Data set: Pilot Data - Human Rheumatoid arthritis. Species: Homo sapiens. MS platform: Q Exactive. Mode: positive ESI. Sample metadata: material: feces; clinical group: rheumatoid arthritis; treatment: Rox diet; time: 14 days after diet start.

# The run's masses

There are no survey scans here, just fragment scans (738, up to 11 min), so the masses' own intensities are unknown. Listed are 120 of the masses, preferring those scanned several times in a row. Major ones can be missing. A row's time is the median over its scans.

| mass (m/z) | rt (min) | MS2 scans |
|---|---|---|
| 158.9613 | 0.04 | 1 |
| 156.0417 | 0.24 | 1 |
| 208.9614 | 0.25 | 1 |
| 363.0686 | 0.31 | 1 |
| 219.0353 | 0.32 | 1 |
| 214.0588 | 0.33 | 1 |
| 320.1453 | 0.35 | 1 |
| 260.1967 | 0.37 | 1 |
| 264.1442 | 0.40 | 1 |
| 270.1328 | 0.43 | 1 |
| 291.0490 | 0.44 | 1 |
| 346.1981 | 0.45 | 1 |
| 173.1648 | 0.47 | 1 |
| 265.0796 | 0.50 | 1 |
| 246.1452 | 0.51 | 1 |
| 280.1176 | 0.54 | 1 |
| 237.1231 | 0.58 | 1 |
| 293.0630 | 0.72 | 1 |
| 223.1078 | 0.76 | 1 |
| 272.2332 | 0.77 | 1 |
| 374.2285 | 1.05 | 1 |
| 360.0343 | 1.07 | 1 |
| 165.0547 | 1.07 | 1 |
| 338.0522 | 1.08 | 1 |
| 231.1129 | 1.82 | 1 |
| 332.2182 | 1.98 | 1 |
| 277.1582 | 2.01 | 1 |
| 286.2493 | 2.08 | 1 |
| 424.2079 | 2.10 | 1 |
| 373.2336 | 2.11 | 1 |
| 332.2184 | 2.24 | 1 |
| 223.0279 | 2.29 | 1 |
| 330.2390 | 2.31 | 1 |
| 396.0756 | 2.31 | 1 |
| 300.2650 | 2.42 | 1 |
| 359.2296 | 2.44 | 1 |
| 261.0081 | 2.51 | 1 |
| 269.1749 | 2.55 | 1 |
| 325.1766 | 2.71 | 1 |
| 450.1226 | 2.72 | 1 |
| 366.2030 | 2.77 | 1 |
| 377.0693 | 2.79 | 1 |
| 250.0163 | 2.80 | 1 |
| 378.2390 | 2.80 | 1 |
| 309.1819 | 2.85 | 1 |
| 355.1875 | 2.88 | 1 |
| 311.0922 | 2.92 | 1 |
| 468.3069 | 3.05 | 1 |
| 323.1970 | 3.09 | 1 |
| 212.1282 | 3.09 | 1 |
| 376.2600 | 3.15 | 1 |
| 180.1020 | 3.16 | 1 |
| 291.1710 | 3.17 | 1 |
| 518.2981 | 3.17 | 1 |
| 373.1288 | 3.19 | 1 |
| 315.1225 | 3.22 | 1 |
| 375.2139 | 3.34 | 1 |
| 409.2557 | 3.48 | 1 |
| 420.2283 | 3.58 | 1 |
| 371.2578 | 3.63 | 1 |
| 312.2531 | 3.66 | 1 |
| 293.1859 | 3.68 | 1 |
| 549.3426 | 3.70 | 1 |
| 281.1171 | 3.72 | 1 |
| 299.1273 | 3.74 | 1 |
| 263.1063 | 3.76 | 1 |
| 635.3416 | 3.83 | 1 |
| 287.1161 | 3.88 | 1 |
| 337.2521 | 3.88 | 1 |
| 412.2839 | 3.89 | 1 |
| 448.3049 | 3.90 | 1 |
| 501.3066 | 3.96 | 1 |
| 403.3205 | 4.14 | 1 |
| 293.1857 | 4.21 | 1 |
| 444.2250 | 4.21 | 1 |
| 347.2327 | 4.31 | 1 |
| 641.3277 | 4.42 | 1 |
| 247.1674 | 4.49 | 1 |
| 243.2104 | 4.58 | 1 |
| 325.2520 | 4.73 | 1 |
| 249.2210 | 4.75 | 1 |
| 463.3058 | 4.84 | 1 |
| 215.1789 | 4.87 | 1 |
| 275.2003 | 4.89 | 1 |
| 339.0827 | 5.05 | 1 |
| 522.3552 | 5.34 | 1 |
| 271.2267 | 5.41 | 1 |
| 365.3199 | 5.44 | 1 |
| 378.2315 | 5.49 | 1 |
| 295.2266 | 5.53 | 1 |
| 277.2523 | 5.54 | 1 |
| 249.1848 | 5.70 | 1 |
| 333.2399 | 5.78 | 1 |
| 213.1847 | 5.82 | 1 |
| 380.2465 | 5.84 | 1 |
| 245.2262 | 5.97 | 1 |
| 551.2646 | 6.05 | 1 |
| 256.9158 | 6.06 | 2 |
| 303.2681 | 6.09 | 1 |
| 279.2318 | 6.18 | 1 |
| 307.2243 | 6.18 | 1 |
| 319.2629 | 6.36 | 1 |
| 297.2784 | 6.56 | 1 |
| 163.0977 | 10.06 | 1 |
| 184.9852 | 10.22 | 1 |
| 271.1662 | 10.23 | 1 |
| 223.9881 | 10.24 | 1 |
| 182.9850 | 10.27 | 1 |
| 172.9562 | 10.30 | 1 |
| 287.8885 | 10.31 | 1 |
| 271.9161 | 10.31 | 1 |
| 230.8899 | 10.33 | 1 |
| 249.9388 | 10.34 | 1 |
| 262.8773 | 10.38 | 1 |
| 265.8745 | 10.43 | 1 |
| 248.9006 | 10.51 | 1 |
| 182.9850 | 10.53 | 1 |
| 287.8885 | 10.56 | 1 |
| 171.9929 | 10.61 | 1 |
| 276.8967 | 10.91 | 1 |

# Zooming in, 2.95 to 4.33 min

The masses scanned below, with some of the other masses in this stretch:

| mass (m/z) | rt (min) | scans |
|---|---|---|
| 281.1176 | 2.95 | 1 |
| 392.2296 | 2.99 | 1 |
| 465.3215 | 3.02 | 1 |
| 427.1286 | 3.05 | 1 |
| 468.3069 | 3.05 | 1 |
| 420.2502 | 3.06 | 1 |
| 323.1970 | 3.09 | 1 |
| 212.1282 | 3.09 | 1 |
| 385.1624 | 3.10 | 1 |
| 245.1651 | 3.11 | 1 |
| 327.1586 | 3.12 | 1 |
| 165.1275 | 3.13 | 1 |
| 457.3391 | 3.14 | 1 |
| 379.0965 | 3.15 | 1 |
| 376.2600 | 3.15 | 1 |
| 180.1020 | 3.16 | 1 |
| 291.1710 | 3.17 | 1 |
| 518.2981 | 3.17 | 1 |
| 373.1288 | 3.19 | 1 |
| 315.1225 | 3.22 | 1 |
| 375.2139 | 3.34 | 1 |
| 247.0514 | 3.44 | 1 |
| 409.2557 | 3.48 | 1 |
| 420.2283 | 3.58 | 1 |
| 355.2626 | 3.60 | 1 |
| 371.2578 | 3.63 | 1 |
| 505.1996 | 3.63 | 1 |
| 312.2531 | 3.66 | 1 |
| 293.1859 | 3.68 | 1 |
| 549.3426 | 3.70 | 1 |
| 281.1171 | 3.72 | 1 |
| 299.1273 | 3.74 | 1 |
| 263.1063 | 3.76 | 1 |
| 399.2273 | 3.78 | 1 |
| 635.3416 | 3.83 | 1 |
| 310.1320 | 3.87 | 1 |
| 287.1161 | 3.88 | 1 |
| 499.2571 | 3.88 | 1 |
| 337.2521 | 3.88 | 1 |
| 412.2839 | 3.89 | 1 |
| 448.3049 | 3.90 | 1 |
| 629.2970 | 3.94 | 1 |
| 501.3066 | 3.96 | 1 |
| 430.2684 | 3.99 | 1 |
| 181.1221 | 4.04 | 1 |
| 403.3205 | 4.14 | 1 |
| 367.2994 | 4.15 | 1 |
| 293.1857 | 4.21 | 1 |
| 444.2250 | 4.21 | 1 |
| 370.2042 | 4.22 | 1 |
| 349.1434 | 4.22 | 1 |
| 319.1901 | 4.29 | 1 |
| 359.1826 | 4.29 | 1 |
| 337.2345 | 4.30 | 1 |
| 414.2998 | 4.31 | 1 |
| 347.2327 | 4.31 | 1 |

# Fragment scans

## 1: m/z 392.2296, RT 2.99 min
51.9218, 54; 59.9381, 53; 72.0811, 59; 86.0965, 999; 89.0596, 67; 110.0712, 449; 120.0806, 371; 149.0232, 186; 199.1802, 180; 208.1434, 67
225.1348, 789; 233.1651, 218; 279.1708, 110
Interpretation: Small ions: 120.0806 C8H10N+, 110.0712 C5H8N3+, 89.0596 C4H9O2+, 86.0965 C5H12N+, 72.0811 C4H10N+. Formula: undetermined. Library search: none.

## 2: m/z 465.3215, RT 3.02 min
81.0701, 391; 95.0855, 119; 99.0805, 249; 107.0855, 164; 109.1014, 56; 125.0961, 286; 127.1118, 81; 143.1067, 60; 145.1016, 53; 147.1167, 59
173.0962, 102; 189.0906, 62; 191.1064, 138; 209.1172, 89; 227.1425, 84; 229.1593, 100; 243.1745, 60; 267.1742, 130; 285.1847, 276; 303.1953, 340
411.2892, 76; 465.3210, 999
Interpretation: Likely formula C27H44O6 ([M+H]+, ion C27H45O6+). Confidence 0.81. Class: Steroids and steroid derivatives.
Ranked candidates for C27H44O6 [M+H]+: CC(C)(O)CCC(O)C(C)(O)C1CCC2C3=CC(=O)C4CC(O)C(O)CC4(C)C3CCC21C: 0.14 | Ecdysone, CC(C(O)CCC(C)(C)O)C1CCC2(O)C3=CC(=O)C4CC(O)C(O)CC4(C)C3CCC12C: 0.05 | 2-Deoxy-20-hydroxyecdysone, CC(C)(O)CCC(O)C(C)(O)C1CCC2(O)C3=CC(=O)C4CC(O)CCC4(C)C3CCC12C: 0.03 | not listed: 0.78
Annotated peaks: 81.0701 C6H9+ | 95.0855 C7H11+ | 99.0805 C6H11O+ | 107.0855 C8H11+ | 109.1014 C8H13+ | 125.0961 C8H13O+ | 127.1118 C8H15O+ | 143.1067 C8H15O2+ | 145.1016 C11H13+ | 147.1167 C11H15+ | 173.0962 C12H13O+ | 189.0906 C12H13O2+ | 191.1064 C12H15O2+ | 209.1172 C12H17O3+ | 227.1425 C16H19O+ | 229.1593 C16H21O+ | 243.1745 C17H23O+ | 303.1953 C19H27O3+ (loss of C8H18O3) | 411.2892 C27H39O3+ (loss of 3 H2O) | 465.3210 C27H45O6+ precursor

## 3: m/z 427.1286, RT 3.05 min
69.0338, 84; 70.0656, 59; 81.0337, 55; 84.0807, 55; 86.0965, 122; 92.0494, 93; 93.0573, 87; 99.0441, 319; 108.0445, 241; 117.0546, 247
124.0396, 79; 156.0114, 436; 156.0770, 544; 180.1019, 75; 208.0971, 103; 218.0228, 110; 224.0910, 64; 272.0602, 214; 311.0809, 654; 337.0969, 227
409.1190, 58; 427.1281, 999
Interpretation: Likely formula C17H22N4O7S ([M+H]+, ion C17H23N4O7S+). Confidence 0.92. Class: Benzene and substituted derivatives.
Ranked candidates for C17H22N4O7S [M+H]+: COc1cc(NS(=O)(=O)c2ccc(NC3CC(O)C(CO)O3)cc2)nc(OC)n1 (in silico): 0.12 | not listed: 0.88
Annotated peaks: 69.0338 C4H5O+ | 70.0656 C4H8N+ | 81.0337 C5H5O+ | 84.0807 C5H10N+ | 86.0965 C5H12N+ | 92.0494 C6H6N+ | 93.0573 C6H7N+• | 99.0441 C5H7O2+ | 108.0445 C6H6NO+ | 117.0546 C5H9O3+ | 124.0396 C6H6NO2+ | 156.0114 C6H6NO2S+ | 156.0770 C6H10N3O2+ | 180.1019 C10H14NO2+ | 208.0971 C11H14NO3+ | 224.0910 C11H14NO4+ | 311.0809 C12H15N4O4S+ (loss of C5H8O3) | 337.0969 C14H17N4O4S+ (loss of C3H6O3) | 409.1190 C17H21N4O6S+ (loss of H2O) | 427.1281 C17H23N4O7S+ precursor

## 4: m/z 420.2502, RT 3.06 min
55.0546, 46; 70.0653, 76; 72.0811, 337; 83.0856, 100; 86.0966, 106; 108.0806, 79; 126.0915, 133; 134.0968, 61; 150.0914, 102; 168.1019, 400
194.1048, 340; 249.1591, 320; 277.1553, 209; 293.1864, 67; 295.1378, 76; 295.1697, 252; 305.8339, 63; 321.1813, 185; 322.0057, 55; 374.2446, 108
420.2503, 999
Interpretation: The ion is C22H34N3O5+. Confidence 0.98.
Annotated peaks: 55.0546 C4H7+ | 70.0653 C4H8N+ | 72.0811 C4H10N+ | 83.0856 C6H11+ | 86.0966 C5H12N+ | 108.0806 C7H10N+ | 126.0915 C7H12NO+ | 134.0968 C9H12N+ | 150.0914 C9H12NO+ | 168.1019 C9H14NO2+ | 194.1048 C10H14N2O2+• | 249.1591 C14H21N2O2+ (loss of C8H13NO3) | 277.1553 C15H21N2O3+ (loss of C7H13NO2) | 293.1864 C16H25N2O3+ (loss of C6H9NO2) | 295.1697 C20H23O2+ | 321.1813 C17H25N2O4+ (loss of C5H9NO) | 374.2446 C21H32N3O3+ (loss of CH2O2) | 420.2503 C22H34N3O5+ precursor

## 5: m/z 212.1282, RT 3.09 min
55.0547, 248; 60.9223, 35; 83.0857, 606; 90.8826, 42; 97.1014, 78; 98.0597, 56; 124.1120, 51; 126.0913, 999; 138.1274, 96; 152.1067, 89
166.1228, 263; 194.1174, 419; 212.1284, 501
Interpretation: Likely formula C11H17NO3 ([M+H]+, ion C11H18NO3+). Confidence 0.86.
Annotated peaks: 55.0547 C4H7+ (loss of C7H11NO3) | 83.0857 C6H11+ (loss of C5H7NO3) | 97.1014 C7H13+ (loss of C4H5NO3) | 98.0597 C5H8NO+ (loss of C6H10O2) | 124.1120 C8H14N+ (loss of C3H4O3) | 126.0913 C7H12NO+ (loss of C4H6O2) | 138.1274 C9H16N+ (loss of C2H2O3) | 152.1067 C9H14NO+ (loss of C2H4O2) | 166.1228 C10H16NO+ (loss of CH2O2) | 194.1174 C11H16NO2+ (loss of H2O) | 212.1284 C11H18NO3+ precursor

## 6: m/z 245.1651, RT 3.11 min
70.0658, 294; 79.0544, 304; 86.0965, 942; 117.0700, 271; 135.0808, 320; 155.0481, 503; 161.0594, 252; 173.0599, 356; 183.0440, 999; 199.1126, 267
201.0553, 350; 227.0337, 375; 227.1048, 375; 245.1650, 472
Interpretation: Tentative composition C15H21N2O+. A better scan would help confirm this.

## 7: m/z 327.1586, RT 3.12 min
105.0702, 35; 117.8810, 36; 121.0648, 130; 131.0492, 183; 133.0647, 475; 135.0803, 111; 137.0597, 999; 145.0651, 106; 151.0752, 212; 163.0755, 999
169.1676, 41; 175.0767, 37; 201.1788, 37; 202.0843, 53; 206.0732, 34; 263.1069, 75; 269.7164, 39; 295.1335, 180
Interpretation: The ion is C20H23O4+. Confidence 1.00.
Annotated peaks: 121.0648 C8H9O+ | 131.0492 C9H7O+ (loss of C11H16O3) | 133.0647 C9H9O+ (loss of C11H14O3) | 135.0803 C9H11O+ (loss of C11H12O3) | 137.0597 C8H9O2+ (loss of C12H14O2) | 145.0651 C10H9O+ (loss of C10H14O3) | 151.0752 C9H11O2+ (loss of C11H12O2) | 163.0755 C10H11O2+ (loss of C10H12O2) | 263.1069 C18H15O2+ | 295.1335 C19H19O3+ (loss of CH4O)

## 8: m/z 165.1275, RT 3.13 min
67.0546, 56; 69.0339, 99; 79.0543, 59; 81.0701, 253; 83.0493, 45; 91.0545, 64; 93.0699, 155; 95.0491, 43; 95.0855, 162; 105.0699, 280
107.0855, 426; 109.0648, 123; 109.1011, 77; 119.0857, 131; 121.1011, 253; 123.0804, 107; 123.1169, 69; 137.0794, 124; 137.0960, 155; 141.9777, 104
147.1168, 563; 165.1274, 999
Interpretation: The ion is C11H17O+. Confidence 1.00. Class: Organooxygen compounds.
Annotated peaks: 67.0546 C5H7+ (loss of C6H10O) | 69.0339 C4H5O+ (loss of C7H12) | 79.0543 C6H7+ (loss of C5H10O) | 81.0701 C6H9+ (loss of C5H8O) | 83.0493 C5H7O+ (loss of C6H10) | 91.0545 C7H7+ (loss of C4H10O) | 93.0699 C7H9+ (loss of C4H8O) | 95.0491 C6H7O+ (loss of C5H10) | 95.0855 C7H11+ (loss of C4H6O) | 105.0699 C8H9+ (loss of C3H8O) | 107.0855 C8H11+ (loss of C3H6O) | 109.0648 C7H9O+ (loss of C4H8) | 109.1011 C8H13+ (loss of C3H4O) | 119.0857 C9H11+ (loss of C2H6O) | 121.1011 C9H13+ (loss of C2H4O) | 123.0804 C8H11O+ (loss of C3H6) | 123.1169 C9H15+ (loss of C2H2O) | 137.0960 C9H13O+ (loss of C2H4) | 147.1168 C11H15+ (loss of H2O) | 165.1274 C11H17O+ precursor

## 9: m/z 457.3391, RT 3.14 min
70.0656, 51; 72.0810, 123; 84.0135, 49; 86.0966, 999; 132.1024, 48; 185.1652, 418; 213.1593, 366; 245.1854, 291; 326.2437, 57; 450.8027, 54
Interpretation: Likely formula C23H44N4O5 ([M+H]+, ion C23H45N4O5+). Confidence 0.98.
Annotated peaks: 70.0656 C4H8N+ | 72.0810 C4H10N+ | 86.0966 C5H12N+ | 132.1024 C6H14NO2+ | 185.1652 C10H21N2O+ | 213.1593 C11H21N2O2+ | 245.1854 C12H25N2O3+ | 326.2437 C17H32N3O3+ (loss of C6H13NO2)

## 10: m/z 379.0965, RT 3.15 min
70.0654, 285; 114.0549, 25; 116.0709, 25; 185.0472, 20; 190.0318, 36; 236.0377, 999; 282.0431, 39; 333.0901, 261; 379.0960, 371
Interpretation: Likely formula C17H18N2O6S ([M+H]+, ion C17H19N2O6S+). Confidence 0.95. Class: Carboxylic acids and derivatives.
Annotated peaks: 70.0654 C4H8N+ | 236.0377 C11H10NO3S+ (loss of C6H9NO3) | 333.0901 C16H17N2O4S+ (loss of CH2O2) | 379.0960 C17H19N2O6S+ precursor

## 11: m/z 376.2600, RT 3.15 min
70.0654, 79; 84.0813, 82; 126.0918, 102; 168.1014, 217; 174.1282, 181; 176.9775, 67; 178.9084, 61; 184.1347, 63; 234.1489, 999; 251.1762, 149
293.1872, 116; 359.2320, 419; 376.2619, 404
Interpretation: Likely formula C21H33N3O3 ([M+H]+, ion C21H34N3O3+). Confidence 0.91.
Annotated peaks: 70.0654 C4H8N+ | 84.0813 C5H10N+ | 126.0918 C7H12NO+ | 168.1014 C9H14NO2+ | 174.1282 C12H16N+ | 234.1489 C14H20NO2+ (loss of C7H14N2O) | 251.1762 C14H23N2O2+ (loss of C7H11NO) | 359.2320 C21H31N2O3+ (loss of NH3) | 376.2619 C21H34N3O3+ precursor

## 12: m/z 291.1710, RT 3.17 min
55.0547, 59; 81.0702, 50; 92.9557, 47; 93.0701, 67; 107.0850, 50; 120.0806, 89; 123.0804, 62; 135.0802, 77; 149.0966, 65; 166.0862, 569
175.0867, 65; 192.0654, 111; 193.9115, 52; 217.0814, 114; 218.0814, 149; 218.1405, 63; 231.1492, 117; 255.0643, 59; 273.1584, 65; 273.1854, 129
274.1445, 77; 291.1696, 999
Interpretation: Precursor loses NH3 to 274.1445, C2H4O2 to 231.1492. Candidate ion formulas, none certain: C16H23N2O3+, score 0.71. The first would be C16H22N2O3 as [M+H]+. If C16H23N2O3+: peaks explained: 274.1445 C16H20NO3+, 231.1492 C14H19N2O+, 218.0814 C12H12NO3+, 192.0654 C10H10NO3+, 175.0867 C10H11N2O+, 166.0862 C9H12NO2+, 149.0966 C10H13O+, 135.0802 C9H11O+, 123.0804 C8H11O+, 120.0806 C8H10N+, 107.0850 C8H11+, 93.0701 C7H9+, 81.0702 C6H9+, 55.0547 C4H7+. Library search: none.

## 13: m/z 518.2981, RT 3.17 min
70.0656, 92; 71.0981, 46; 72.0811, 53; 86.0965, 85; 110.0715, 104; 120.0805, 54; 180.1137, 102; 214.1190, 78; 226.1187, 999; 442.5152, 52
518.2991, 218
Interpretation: Small ions: 120.0805 C8H10N+, 110.0715 C5H8N3+, 86.0965 C5H12N+, 72.0811 C4H10N+, 70.0656 C4H8N+. Formula: undetermined. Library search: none.

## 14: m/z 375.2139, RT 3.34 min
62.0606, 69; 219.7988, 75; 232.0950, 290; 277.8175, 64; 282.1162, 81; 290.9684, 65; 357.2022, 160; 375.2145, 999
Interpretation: Small ions: 62.0606 C2H8NO+. Formula: undetermined. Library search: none.

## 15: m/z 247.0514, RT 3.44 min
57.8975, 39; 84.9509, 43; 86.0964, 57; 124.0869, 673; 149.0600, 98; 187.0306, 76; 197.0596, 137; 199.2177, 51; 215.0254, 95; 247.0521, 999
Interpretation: Precursor loses CH4O to 215.0254, C2H4O2 to 187.0306. Small ions: 124.0869 C6H10N3+. Formula: undetermined. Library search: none.

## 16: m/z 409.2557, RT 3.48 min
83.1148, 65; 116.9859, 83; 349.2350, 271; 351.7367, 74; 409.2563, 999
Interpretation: Tentative composition C21H38NaO6+. Confidence 0.90.
Annotated peaks: 349.2350 C19H34NaO4+ (loss of C2H4O2) | 409.2563 C21H38NaO6+ precursor

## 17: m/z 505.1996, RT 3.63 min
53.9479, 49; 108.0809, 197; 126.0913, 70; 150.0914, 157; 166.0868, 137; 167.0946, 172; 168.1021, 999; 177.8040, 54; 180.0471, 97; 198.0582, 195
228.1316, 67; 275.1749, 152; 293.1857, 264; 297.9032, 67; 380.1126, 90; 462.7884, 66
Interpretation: Small ions: 168.1021 C9H14NO2+, 166.0868 C9H12NO2+, 150.0914 C9H12NO+, 126.0913 C7H12NO+, 108.0809 C7H10N+. Formula: undetermined. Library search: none.

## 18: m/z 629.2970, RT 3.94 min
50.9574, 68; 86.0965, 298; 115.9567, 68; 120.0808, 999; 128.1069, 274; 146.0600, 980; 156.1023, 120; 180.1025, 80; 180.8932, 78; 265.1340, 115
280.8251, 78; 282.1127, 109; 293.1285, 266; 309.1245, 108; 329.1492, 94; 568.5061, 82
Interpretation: Small ions: 156.1023 C8H14NO2+, 128.1069 C7H14NO+, 120.0808 C8H10N+, 86.0965 C5H12N+. Candidate ion formulas, none certain: C35H41N4O7+, score 0.09. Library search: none.

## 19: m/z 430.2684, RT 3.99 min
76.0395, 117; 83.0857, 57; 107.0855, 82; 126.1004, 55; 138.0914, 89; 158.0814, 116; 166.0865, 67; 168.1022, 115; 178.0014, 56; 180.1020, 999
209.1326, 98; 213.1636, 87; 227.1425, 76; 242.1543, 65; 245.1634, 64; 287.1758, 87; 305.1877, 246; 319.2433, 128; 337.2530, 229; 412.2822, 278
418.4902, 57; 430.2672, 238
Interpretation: Tentative composition C24H36N3O4+. A better scan would help confirm this. Confidence 0.79.
Annotated peaks: 76.0395 C2H6NO2+ | 83.0857 C6H11+ | 107.0855 C8H11+ | 138.0914 C8H12NO+ | 158.0814 C7H12NO3+ | 166.0865 C9H12NO2+ | 168.1022 C9H14NO2+ | 180.1020 C10H14NO2+ | 209.1326 C16H17+ | 213.1636 C16H21+ | 227.1425 C16H19O+ | 242.1543 C16H20NO+ (loss of C8H16N2O3) | 287.1758 C17H23N2O2+ (loss of C7H13NO2) | 430.2672 C24H36N3O4+ precursor

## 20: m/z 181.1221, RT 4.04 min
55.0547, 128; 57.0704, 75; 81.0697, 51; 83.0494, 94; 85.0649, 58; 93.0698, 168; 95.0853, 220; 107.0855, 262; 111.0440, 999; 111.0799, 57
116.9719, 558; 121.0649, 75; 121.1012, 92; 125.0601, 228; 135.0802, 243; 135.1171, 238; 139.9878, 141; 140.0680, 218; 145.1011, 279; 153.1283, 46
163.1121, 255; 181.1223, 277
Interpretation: Likely formula C11H16O2 ([M+H]+, ion C11H17O2+). Confidence 0.83.
Annotated peaks: 55.0547 C4H7+ (loss of C7H10O2) | 57.0704 C4H9+ (loss of C7H8O2) | 81.0697 C6H9+ (loss of C5H8O2) | 83.0494 C5H7O+ (loss of C6H10O) | 85.0649 C5H9O+ (loss of C6H8O) | 93.0698 C7H9+ (loss of C4H8O2) | 95.0853 C7H11+ (loss of C4H6O2) | 107.0855 C8H11+ (loss of C3H6O2) | 111.0440 C6H7O2+ (loss of C5H10) | 111.0799 C7H11O+ (loss of C4H6O) | 121.0649 C8H9O+ (loss of C3H8O) | 121.1012 C9H13+ (loss of C2H4O2) | 125.0601 C7H9O2+ (loss of C4H8) | 135.0802 C9H11O+ (loss of C2H6O) | 135.1171 C10H15+ (loss of CH2O2) | 145.1011 C11H13+ (loss of 2 H2O) | 153.1283 C10H17O+ (loss of CO) | 163.1121 C11H15O+ (loss of H2O) | 181.1223 C11H17O2+ precursor

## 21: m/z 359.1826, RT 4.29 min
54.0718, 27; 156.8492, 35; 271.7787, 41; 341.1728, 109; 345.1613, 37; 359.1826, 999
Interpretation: Tentative composition C19H28NaO5+.

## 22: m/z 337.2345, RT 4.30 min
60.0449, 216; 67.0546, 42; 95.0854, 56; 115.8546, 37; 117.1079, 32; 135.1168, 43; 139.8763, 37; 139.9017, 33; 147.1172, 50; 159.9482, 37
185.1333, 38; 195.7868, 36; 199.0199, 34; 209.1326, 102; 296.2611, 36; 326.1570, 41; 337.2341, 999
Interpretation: Small ions: 135.1168 C10H15+, 95.0854 C7H11+, 67.0546 C5H7+, 60.0449 C2H6NO+. Formula: undetermined. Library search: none.

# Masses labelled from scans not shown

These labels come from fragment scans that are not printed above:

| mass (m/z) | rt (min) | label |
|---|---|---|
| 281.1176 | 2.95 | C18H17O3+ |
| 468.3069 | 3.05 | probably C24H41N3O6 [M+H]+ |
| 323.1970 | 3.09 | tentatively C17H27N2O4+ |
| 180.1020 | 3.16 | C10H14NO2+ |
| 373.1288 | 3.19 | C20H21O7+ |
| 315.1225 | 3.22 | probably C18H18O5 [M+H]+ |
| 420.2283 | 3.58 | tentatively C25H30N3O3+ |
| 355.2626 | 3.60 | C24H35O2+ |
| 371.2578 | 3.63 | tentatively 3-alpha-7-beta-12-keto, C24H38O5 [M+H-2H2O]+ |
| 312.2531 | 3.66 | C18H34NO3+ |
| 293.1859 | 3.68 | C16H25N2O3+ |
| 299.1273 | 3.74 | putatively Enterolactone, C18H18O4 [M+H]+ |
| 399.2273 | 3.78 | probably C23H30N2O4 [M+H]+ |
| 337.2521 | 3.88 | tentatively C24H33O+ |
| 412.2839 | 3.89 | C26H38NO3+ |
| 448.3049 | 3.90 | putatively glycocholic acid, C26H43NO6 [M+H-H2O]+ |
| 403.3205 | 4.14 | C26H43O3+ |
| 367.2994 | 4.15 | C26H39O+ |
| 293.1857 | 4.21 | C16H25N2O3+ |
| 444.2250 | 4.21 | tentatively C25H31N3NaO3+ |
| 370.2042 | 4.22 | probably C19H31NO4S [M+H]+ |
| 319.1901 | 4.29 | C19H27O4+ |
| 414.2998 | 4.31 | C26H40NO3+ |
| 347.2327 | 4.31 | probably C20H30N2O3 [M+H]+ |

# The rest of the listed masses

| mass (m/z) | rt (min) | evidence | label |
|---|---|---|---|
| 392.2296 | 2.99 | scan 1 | no label |
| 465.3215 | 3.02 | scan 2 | probably C27H44O6 [M+H]+ |
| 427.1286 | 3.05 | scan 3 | probably C17H22N4O7S [M+H]+ |
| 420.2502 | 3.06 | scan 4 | C22H34N3O5+ |
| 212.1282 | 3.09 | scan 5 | probably C11H17NO3 [M+H]+ |
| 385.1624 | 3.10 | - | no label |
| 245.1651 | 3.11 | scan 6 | tentatively C15H21N2O+ |
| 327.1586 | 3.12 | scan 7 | C20H23O4+ |
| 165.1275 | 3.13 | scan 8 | C11H17O+ |
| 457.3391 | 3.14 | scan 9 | probably C23H44N4O5 [M+H]+ |
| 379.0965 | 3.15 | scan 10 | probably C17H18N2O6S [M+H]+ |
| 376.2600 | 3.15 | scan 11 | probably C21H33N3O3 [M+H]+ |
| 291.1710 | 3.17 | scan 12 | no label |
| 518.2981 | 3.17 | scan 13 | no label |
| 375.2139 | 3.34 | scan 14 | no label |
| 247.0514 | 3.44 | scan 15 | no label |
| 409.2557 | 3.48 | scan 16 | tentatively C21H38NaO6+ |
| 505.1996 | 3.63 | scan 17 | no label |
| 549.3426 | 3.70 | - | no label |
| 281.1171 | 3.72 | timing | probably [M+H-H2O]+ of the molecule that gives 299.1273 (putatively Enterolactone) |
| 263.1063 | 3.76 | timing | probably [M+H-2H2O]+ of the molecule that gives 299.1273 (putatively Enterolactone) |
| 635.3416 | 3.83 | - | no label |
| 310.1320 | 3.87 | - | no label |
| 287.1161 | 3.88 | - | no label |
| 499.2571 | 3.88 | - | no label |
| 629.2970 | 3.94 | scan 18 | no label |
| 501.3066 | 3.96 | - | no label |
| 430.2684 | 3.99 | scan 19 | tentatively C24H36N3O4+ |
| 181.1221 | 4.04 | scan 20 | probably C11H16O2 [M+H]+ |
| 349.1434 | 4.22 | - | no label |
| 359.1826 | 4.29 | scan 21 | tentatively C19H28NaO5+ |
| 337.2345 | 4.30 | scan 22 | no label |

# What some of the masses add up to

- At 3.74 min, 3 masses probably come from one molecule, putatively Enterolactone (C18H18O4): 299.1273 [M+H]+, 281.1171 [M+H-H2O]+ and 263.1063 [M+H-2H2O]+.